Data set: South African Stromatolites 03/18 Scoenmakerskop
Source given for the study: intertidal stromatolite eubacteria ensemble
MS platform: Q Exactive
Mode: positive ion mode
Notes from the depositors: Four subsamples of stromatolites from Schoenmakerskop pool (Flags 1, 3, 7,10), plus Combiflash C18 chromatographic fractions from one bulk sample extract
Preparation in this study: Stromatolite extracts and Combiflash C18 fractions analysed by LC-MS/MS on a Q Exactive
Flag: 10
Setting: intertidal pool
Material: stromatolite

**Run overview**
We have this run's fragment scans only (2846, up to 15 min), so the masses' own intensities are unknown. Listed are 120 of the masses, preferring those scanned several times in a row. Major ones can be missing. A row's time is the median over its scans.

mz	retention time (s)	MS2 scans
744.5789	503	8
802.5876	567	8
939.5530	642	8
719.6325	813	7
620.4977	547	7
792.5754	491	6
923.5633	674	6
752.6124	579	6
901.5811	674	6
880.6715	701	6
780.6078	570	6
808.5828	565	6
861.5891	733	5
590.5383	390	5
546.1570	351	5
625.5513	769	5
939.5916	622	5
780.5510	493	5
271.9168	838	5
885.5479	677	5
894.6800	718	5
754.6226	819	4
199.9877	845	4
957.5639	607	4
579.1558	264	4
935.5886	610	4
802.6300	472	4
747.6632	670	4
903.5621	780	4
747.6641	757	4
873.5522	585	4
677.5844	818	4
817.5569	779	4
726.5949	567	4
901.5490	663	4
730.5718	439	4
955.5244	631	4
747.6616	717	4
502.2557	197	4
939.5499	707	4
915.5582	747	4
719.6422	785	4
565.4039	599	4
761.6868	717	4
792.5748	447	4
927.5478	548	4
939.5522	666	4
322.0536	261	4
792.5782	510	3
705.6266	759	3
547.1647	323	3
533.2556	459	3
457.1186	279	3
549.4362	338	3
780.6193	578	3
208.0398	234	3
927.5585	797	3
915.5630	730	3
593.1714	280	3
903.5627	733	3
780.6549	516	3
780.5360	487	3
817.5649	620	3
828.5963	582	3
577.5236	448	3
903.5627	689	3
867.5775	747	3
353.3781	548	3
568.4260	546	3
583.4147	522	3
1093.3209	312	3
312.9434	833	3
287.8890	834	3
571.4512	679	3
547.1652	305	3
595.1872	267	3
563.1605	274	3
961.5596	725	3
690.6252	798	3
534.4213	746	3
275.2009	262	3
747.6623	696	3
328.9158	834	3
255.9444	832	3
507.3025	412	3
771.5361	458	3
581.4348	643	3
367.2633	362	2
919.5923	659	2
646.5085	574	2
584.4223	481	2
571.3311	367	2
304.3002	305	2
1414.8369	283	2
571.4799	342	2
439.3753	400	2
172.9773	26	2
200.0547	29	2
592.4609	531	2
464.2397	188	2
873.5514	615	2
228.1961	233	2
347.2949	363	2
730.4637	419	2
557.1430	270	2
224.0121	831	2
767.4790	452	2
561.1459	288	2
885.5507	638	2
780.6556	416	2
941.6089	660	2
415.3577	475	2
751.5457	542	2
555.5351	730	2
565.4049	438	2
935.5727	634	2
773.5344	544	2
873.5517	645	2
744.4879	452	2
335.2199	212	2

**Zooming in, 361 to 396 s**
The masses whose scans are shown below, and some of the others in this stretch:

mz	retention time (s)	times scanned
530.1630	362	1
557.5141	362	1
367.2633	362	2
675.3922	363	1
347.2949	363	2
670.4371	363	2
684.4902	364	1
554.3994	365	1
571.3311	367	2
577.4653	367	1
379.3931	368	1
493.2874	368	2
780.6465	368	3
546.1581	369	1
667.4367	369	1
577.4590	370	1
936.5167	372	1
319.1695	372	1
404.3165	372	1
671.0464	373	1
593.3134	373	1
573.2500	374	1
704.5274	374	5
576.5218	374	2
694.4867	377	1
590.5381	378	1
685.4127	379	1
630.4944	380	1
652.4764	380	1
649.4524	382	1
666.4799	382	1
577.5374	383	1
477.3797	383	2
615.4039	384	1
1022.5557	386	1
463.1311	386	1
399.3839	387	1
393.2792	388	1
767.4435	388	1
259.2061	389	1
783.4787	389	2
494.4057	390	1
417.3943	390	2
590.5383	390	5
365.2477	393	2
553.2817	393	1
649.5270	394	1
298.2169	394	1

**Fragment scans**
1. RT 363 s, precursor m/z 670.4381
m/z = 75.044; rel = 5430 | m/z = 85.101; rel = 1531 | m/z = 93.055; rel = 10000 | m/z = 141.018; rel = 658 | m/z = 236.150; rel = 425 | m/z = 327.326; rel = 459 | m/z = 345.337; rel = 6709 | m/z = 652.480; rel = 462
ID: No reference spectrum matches. Ranked ion formulas (unconfirmed): C32H64NO13+, score 0.51. If right, neutral C32H60O13, [M+NH4]+. If C32H64NO13+: fragment formulas: 345.337 C21H45O3+, 327.326 C21H43O2+, 236.150 C10H22NO5+, 141.018 C6H5O4+, 93.055 C3H9O3+, 85.101 C6H13+, 75.044 C3H7O2+.

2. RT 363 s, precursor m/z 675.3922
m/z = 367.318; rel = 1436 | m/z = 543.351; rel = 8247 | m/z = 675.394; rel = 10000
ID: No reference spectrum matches. Ranked ion formulas (unconfirmed): C32H60NaO13+, score 0.09. Mass differences fit C5H8O4 to 543.351.

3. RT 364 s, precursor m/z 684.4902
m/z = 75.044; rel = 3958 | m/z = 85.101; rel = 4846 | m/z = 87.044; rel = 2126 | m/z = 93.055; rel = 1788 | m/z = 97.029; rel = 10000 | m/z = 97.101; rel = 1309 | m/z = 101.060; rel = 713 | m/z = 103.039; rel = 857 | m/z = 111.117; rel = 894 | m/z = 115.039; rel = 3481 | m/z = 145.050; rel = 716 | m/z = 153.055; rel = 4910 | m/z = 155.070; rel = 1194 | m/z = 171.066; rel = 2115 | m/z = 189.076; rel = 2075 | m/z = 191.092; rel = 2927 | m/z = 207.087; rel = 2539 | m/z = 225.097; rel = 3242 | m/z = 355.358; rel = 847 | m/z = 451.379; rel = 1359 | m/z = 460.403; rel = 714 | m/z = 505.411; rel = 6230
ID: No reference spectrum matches. No formula scored well. Low-mass fragments fit 153.055 C8H9O3+, 115.039 C5H7O3+, 111.117 C8H15+, 103.039 C4H7O3+, 101.060 C5H9O2+, 97.101 C7H13+, 97.029 C5H5O2+, 93.055 C3H9O3+, 87.044 C4H7O2+, 85.101 C6H13+, 75.044 C3H7O2+.

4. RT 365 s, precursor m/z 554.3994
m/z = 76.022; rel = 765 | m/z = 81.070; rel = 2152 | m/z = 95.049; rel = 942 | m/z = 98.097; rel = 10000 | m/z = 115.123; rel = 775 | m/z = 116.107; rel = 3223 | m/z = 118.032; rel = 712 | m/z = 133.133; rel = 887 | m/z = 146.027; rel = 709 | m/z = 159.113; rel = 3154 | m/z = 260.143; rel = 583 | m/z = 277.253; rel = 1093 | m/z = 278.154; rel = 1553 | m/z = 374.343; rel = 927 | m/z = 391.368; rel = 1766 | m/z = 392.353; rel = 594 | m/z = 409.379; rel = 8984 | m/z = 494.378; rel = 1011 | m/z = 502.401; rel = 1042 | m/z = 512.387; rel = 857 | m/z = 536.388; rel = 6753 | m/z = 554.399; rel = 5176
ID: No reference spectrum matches. Ranked ion formulas (unconfirmed): C30H56N3O4S+, score 0.67. If right, neutral C30H55N3O4S, [M+H]+. If C30H56N3O4S+: peaks explained: 536.388 C30H54N3O3S+, 512.387 C28H54N3O3S+, 502.401 C30H52N3O3+, 494.378 C28H52N3O2S+, 409.379 C25H49N2O2+, 392.353 C25H46NO2+, 391.368 C25H47N2O+, 374.343 C25H44NO+, 277.253 C19H33O+, 159.113 C7H15N2O2+, 146.027 C5H8NO2S+, 133.133 C6H17N2O+, 118.032 C4H8NOS+, 116.107 C6H14NO+, 115.123 C6H15N2+, 98.097 C6H12N+, 95.049 C6H7O+, 81.070 C6H9+, 76.022 C2H6NS+. Mass differences fit H2O to 536.388, C2H4O2 to 494.378.

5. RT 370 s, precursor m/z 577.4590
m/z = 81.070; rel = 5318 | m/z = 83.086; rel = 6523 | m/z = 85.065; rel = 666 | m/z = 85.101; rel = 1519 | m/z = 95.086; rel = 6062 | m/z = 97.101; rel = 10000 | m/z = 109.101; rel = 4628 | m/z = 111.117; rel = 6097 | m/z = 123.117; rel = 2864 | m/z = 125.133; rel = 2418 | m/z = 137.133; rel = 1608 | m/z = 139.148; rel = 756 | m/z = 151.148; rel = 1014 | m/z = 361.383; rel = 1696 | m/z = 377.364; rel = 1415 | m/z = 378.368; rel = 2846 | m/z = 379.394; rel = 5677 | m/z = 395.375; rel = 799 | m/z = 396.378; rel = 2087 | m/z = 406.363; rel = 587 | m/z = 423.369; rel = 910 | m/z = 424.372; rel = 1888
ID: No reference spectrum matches. Ranked ion formulas (unconfirmed): C34H61N2O5+, score 0.39. Low-mass fragments fit 151.148 C11H19+, 139.148 C10H19+, 137.133 C10H17+, 125.133 C9H17+, 123.117 C9H15+, 111.117 C8H15+, 109.101 C8H13+, 97.101 C7H13+, 95.086 C7H11+, 85.101 C6H13+, 85.065 C5H9O+, 83.086 C6H11+, 81.070 C6H9+.

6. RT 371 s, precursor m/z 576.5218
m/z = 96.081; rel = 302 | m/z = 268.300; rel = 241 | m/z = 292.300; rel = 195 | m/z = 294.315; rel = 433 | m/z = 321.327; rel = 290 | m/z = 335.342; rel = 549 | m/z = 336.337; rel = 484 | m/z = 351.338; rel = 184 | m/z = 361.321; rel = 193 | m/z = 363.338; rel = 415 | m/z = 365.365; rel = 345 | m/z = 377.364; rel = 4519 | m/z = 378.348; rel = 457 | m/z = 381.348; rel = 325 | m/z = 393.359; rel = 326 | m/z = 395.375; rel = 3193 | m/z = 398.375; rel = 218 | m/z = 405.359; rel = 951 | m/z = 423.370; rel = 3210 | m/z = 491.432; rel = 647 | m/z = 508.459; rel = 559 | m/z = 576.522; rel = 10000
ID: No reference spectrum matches. No formula scored well. Mass differences fit C5H8 to 508.459. Low-mass fragments fit 96.081 C6H10N+.

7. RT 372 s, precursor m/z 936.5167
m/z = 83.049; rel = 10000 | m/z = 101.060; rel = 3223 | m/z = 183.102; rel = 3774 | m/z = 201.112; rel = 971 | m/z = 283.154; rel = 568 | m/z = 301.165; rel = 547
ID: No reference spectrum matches. No formula scored well. Low-mass fragments fit 101.060 C5H9O2+, 83.049 C5H7O+.

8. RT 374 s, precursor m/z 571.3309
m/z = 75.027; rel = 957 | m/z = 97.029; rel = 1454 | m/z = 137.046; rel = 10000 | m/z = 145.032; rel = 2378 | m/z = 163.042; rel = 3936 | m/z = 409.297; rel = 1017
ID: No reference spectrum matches. No formula scored well. Low-mass fragments fit 137.046 C5H5N4O+, 97.029 C5H5O2+.

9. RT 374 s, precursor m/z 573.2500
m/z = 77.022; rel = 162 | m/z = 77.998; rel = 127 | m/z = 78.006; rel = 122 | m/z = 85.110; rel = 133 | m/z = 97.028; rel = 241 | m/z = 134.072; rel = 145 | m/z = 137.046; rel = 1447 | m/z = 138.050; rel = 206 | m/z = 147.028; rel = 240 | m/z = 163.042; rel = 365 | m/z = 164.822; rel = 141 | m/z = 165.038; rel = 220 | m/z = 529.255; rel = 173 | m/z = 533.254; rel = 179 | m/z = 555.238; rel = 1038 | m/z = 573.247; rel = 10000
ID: Likely formula C33H34N4O4 ([M+Na]+, ion C33H34N4NaO4+). Another ion of the same compound would help confirm this. Confidence 0.80.
Assigned peaks:
77.998: C4NO+
97.028: C5H5O2+
134.072: C7H8N3+
137.046: C5H5N4O+
147.028: C4H4N4NaO+
165.038: C4H6N4NaO2+
555.238: C33H32N4NaO3+ (loss of H2O)
573.247: precursor

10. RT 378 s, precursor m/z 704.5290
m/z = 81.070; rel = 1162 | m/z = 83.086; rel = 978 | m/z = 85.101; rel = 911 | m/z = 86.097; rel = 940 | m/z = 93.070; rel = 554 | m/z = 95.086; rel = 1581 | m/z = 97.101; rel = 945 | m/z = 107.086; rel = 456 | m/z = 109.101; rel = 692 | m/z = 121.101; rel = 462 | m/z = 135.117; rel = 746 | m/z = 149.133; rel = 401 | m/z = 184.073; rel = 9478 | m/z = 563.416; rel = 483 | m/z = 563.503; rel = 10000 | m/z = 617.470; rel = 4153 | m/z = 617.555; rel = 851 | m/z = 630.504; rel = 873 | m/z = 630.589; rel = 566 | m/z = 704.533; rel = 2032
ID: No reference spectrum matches. Ranked ion formulas (unconfirmed): C45H70NO5+, score 0.08. Low-mass fragments fit 135.117 C10H15+, 109.101 C8H13+, 97.101 C7H13+, 95.086 C7H11+, 93.070 C7H9+, 86.097 C5H12N+, 85.101 C6H13+, 83.086 C6H11+, 81.070 C6H9+.

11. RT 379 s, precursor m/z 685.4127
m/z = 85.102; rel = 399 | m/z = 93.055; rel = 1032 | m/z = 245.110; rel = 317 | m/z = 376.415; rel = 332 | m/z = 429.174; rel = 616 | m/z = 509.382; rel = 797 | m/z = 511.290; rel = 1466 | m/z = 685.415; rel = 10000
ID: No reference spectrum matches. No formula scored well. Mass differences fit C6H8O6 to 509.382. Low-mass fragments fit 93.055 C3H9O3+, 85.102 C6H13+.

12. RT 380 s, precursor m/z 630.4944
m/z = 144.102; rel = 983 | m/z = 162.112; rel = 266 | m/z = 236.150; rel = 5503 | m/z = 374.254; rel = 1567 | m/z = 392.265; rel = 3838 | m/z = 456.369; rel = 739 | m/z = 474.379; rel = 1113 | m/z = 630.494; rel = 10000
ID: Best ion formula, uncertain: C35H68NO8+.
Assigned peaks:
144.102: C7H14NO2+
162.112: C7H16NO3+
236.150: C10H22NO5+
374.254: C19H36NO6+
392.265: C19H38NO7+
456.369: C26H50NO5+
474.379: C26H52NO6+
630.494: precursor

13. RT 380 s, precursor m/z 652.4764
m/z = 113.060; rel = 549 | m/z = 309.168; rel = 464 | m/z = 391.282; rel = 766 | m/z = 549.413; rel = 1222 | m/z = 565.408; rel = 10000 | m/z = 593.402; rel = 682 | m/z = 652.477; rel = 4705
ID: Best ion formula, uncertain: C35H67NNaO8+.
Assigned peaks:
113.060: C6H9O2+
309.168: C15H26NaO5+
391.282: C22H40NaO4+
549.413: C31H58NaO6+
593.402: C32H58NaO8+ (loss of C3H9N)
652.477: precursor

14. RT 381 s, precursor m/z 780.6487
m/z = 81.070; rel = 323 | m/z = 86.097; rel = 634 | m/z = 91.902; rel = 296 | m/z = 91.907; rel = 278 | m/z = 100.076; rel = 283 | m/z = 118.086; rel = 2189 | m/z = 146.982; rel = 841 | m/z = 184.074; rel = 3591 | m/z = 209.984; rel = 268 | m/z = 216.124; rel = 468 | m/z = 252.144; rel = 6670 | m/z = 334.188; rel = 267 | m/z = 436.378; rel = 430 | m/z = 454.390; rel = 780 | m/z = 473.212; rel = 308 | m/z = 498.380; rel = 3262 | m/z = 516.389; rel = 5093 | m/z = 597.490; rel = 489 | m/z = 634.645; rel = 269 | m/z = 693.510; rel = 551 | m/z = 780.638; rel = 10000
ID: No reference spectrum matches. No formula scored well. Low-mass fragments fit 118.086 C5H12NO2+, 86.097 C5H12N+.

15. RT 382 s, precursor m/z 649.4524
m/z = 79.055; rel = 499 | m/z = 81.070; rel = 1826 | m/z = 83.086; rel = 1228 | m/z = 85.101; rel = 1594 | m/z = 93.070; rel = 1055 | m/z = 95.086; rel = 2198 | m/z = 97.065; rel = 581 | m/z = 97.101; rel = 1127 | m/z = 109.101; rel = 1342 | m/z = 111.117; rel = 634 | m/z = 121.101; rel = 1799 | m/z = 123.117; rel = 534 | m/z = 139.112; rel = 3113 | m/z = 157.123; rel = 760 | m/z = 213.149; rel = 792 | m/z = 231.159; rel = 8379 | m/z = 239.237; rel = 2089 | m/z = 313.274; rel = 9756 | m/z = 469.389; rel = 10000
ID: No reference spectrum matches. Ranked ion formulas (unconfirmed): C34H65O11+, score 0.63. If right, neutral C34H64O11, [M+H]+. If C34H65O11+: assigned ions: 469.389 C28H53O5+, 313.274 C19H37O3+, 239.237 C16H31O+, 231.159 C12H23O4+, 213.149 C12H21O3+, 157.123 C9H17O2+, 139.112 C9H15O+, 123.117 C9H15+, 121.101 C9H13+, 111.117 C8H15+, 109.101 C8H13+, 97.101 C7H13+, 97.065 C6H9O+, 95.086 C7H11+, 93.070 C7H9+, 85.101 C6H13+, 83.086 C6H11+, 81.070 C6H9+, 79.055 C6H7+. Mass differences fit C6H12O6 to 469.389.

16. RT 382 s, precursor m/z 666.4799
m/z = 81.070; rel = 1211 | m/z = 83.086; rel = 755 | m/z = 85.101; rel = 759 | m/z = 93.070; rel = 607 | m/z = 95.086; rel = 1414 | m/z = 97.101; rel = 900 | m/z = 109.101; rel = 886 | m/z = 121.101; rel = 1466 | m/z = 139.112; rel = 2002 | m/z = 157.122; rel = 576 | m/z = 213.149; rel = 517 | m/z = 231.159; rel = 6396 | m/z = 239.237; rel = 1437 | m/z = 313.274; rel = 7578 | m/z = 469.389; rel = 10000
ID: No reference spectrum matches. Ranked ion formulas (unconfirmed): C34H68NO11+, score 0.61. If right, neutral C34H64O11, [M+NH4]+. If C34H68NO11+: fragment formulas: 469.389 C28H53O5+, 313.274 C19H37O3+, 239.237 C16H31O+, 231.159 C12H23O4+, 213.149 C12H21O3+, 157.122 C9H17O2+, 139.112 C9H15O+, 121.101 C9H13+, 109.101 C8H13+, 97.101 C7H13+, 95.086 C7H11+, 93.070 C7H9+, 85.101 C6H13+, 83.086 C6H11+, 81.070 C6H9+.

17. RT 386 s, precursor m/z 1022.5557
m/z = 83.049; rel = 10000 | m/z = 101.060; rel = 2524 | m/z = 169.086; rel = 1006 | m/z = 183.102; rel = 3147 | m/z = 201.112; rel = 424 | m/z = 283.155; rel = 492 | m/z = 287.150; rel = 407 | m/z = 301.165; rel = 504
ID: Best ion formula, uncertain: C49H84NO21+. Confidence 0.51.
Assigned peaks:
83.049: C5H7O+
101.060: C5H9O2+
169.086: C9H13O3+
183.102: C10H15O3+
201.112: C10H17O4+
283.155: C15H23O5+
287.150: C14H23O6+
301.165: C15H25O6+

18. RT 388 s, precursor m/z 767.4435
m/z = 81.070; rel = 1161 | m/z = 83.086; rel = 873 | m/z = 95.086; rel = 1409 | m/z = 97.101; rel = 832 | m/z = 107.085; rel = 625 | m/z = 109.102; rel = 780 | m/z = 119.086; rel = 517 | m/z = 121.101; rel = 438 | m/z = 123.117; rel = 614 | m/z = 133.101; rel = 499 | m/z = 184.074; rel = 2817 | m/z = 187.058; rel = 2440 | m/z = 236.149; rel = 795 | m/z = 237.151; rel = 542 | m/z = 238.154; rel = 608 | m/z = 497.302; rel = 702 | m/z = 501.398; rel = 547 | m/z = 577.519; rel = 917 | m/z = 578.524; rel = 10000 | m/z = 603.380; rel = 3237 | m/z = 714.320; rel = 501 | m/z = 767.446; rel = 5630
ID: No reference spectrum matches. No formula scored well. Low-mass fragments fit 123.117 C9H15+, 119.086 C9H11+, 109.102 C8H13+, 107.085 C8H11+, 97.101 C7H13+, 95.086 C7H11+, 83.086 C6H11+, 81.070 C6H9+.

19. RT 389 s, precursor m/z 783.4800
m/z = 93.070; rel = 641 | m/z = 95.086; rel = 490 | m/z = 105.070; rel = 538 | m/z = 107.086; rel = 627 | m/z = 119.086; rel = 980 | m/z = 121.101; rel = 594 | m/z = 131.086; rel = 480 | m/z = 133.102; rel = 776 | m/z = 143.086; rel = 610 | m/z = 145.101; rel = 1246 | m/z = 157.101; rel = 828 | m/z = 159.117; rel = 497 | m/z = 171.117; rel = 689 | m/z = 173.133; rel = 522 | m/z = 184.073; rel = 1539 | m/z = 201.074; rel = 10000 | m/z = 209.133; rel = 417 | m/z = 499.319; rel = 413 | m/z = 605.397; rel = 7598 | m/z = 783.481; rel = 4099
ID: Likely formula C47H68O8 ([M+Na]+, ion C47H68NaO8+). Confidence 0.82.
Assigned peaks:
93.070: C7H9+
95.086: C7H11+
105.070: C8H9+
107.086: C8H11+
119.086: C9H11+
121.101: C9H13+
131.086: C10H11+
133.102: C10H13+
143.086: C11H11+
145.101: C11H13+
157.101: C12H13+
159.117: C12H15+
171.117: C13H15+
173.133: C13H17+
201.074: C7H14NaO5+
209.133: C16H17+
605.397: C40H54NaO3+
783.481: precursor

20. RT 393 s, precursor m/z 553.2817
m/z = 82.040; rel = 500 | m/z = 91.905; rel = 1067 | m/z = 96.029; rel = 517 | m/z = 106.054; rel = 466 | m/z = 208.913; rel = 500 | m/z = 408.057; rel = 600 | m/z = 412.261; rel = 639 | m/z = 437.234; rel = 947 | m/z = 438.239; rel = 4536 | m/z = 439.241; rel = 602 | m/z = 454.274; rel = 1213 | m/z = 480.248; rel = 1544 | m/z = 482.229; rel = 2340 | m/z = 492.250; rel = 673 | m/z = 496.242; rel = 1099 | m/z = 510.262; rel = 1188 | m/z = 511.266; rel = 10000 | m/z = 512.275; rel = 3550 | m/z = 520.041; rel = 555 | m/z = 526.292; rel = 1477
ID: Best ion formula, uncertain: C33H37N4O4+.

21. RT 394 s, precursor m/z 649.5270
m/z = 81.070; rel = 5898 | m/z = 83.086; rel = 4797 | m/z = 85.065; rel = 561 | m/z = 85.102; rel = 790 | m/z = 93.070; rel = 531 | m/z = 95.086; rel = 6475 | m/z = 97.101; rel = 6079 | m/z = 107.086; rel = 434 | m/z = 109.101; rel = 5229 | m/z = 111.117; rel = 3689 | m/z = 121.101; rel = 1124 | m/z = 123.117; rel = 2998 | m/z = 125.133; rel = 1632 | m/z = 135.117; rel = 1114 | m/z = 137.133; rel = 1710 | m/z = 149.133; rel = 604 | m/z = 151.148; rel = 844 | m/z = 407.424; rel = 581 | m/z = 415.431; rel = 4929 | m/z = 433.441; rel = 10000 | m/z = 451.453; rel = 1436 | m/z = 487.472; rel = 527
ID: Likely formula C36H72O9 ([M+H]+, ion C36H73O9+). Confidence 0.99. Class: Fatty Acyls.
Assigned peaks:
81.070: C6H9+
83.086: C6H11+
85.065: C5H9O+
85.102: C6H13+
93.070: C7H9+
95.086: C7H11+
97.101: C7H13+
107.086: C8H11+
109.101: C8H13+
111.117: C8H15+
121.101: C9H13+
123.117: C9H15+
125.133: C9H17+
135.117: C10H15+
137.133: C10H17+
149.133: C11H17+
151.148: C11H19+
407.424: C28H55O+
451.453: C30H59O2+
487.472: C30H63O4+
Structure candidates for C36H72O9 [M+H]+, most likely first:
1-(O-glucopyranosyl)-(1,3R,27S,29R)-triacontanetetrol, CC(O)CC(O)CCCCCCCCCCCCCCCCCCCCCCCC(O)CCOC1OC(CO)C(O)C(O)C1O (0.53)
other (0.47)

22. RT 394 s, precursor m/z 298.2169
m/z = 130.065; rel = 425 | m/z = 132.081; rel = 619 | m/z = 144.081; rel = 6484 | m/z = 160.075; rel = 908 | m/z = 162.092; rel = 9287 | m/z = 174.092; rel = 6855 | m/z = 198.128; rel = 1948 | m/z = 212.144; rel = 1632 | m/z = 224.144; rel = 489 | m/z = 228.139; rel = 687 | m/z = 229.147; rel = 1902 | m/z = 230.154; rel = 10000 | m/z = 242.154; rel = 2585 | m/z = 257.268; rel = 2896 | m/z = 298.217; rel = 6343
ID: Likely formula C20H27NO ([M+H]+, ion C20H28NO+). Confidence 0.86.
Assigned peaks:
130.065: C9H8N+
132.081: C9H10N+
144.081: C10H10N+
160.075: C10H10NO+
162.092: C10H12NO+
174.092: C11H12NO+
198.128: C14H16N+
212.144: C15H18N+ (loss of C5H10O)
224.144: C16H18N+ (loss of C4H10O)
228.139: C15H18NO+ (loss of C5H10)
229.147: C15H19NO+•
230.154: C15H20NO+ (loss of C5H8)
242.154: C16H20NO+ (loss of C4H8)
298.217: precursor

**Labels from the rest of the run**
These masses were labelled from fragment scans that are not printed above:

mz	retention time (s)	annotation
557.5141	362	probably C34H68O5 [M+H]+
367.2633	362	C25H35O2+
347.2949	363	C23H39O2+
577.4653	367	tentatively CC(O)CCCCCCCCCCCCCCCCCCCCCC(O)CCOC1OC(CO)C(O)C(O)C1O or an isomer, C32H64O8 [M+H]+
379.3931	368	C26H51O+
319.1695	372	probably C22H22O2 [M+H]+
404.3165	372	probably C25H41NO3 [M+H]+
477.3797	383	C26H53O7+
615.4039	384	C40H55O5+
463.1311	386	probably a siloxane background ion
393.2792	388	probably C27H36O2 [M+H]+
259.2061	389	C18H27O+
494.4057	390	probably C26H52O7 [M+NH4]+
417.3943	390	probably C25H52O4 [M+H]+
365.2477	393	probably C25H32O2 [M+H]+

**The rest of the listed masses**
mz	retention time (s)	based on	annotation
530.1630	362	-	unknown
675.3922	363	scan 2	unknown
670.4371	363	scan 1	unknown
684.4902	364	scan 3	unknown
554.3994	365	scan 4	unknown
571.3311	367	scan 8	unknown
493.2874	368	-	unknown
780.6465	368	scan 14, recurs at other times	unknown (perhaps background, or a peak's tail)
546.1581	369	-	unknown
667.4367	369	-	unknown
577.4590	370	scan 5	unknown
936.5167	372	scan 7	unknown
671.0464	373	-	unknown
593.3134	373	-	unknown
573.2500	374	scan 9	probably C33H34N4O4 [M+Na]+
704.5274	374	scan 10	unknown
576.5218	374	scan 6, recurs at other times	unknown (perhaps background, or a peak's tail)
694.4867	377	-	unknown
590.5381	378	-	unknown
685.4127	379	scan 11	unknown
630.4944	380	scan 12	tentatively C35H68NO8+
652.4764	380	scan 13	tentatively C35H67NNaO8+
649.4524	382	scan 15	unknown
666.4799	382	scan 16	unknown
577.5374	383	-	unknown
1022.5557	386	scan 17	tentatively C49H84NO21+
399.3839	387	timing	probably [M+H-H2O]+ of the molecule that gives 417.3943 (C25H52O4)
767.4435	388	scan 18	unknown
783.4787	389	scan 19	probably C47H68O8 [M+Na]+
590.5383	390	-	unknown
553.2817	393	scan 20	tentatively C33H37N4O4+
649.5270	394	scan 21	probably C36H72O9 [M+H]+
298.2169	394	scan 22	probably C20H27NO [M+H]+

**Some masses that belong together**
- At 390 s, 2 masses probably come from one molecule, C25H52O4: 417.3943 [M+H]+ and 399.3839 [M+H-H2O]+.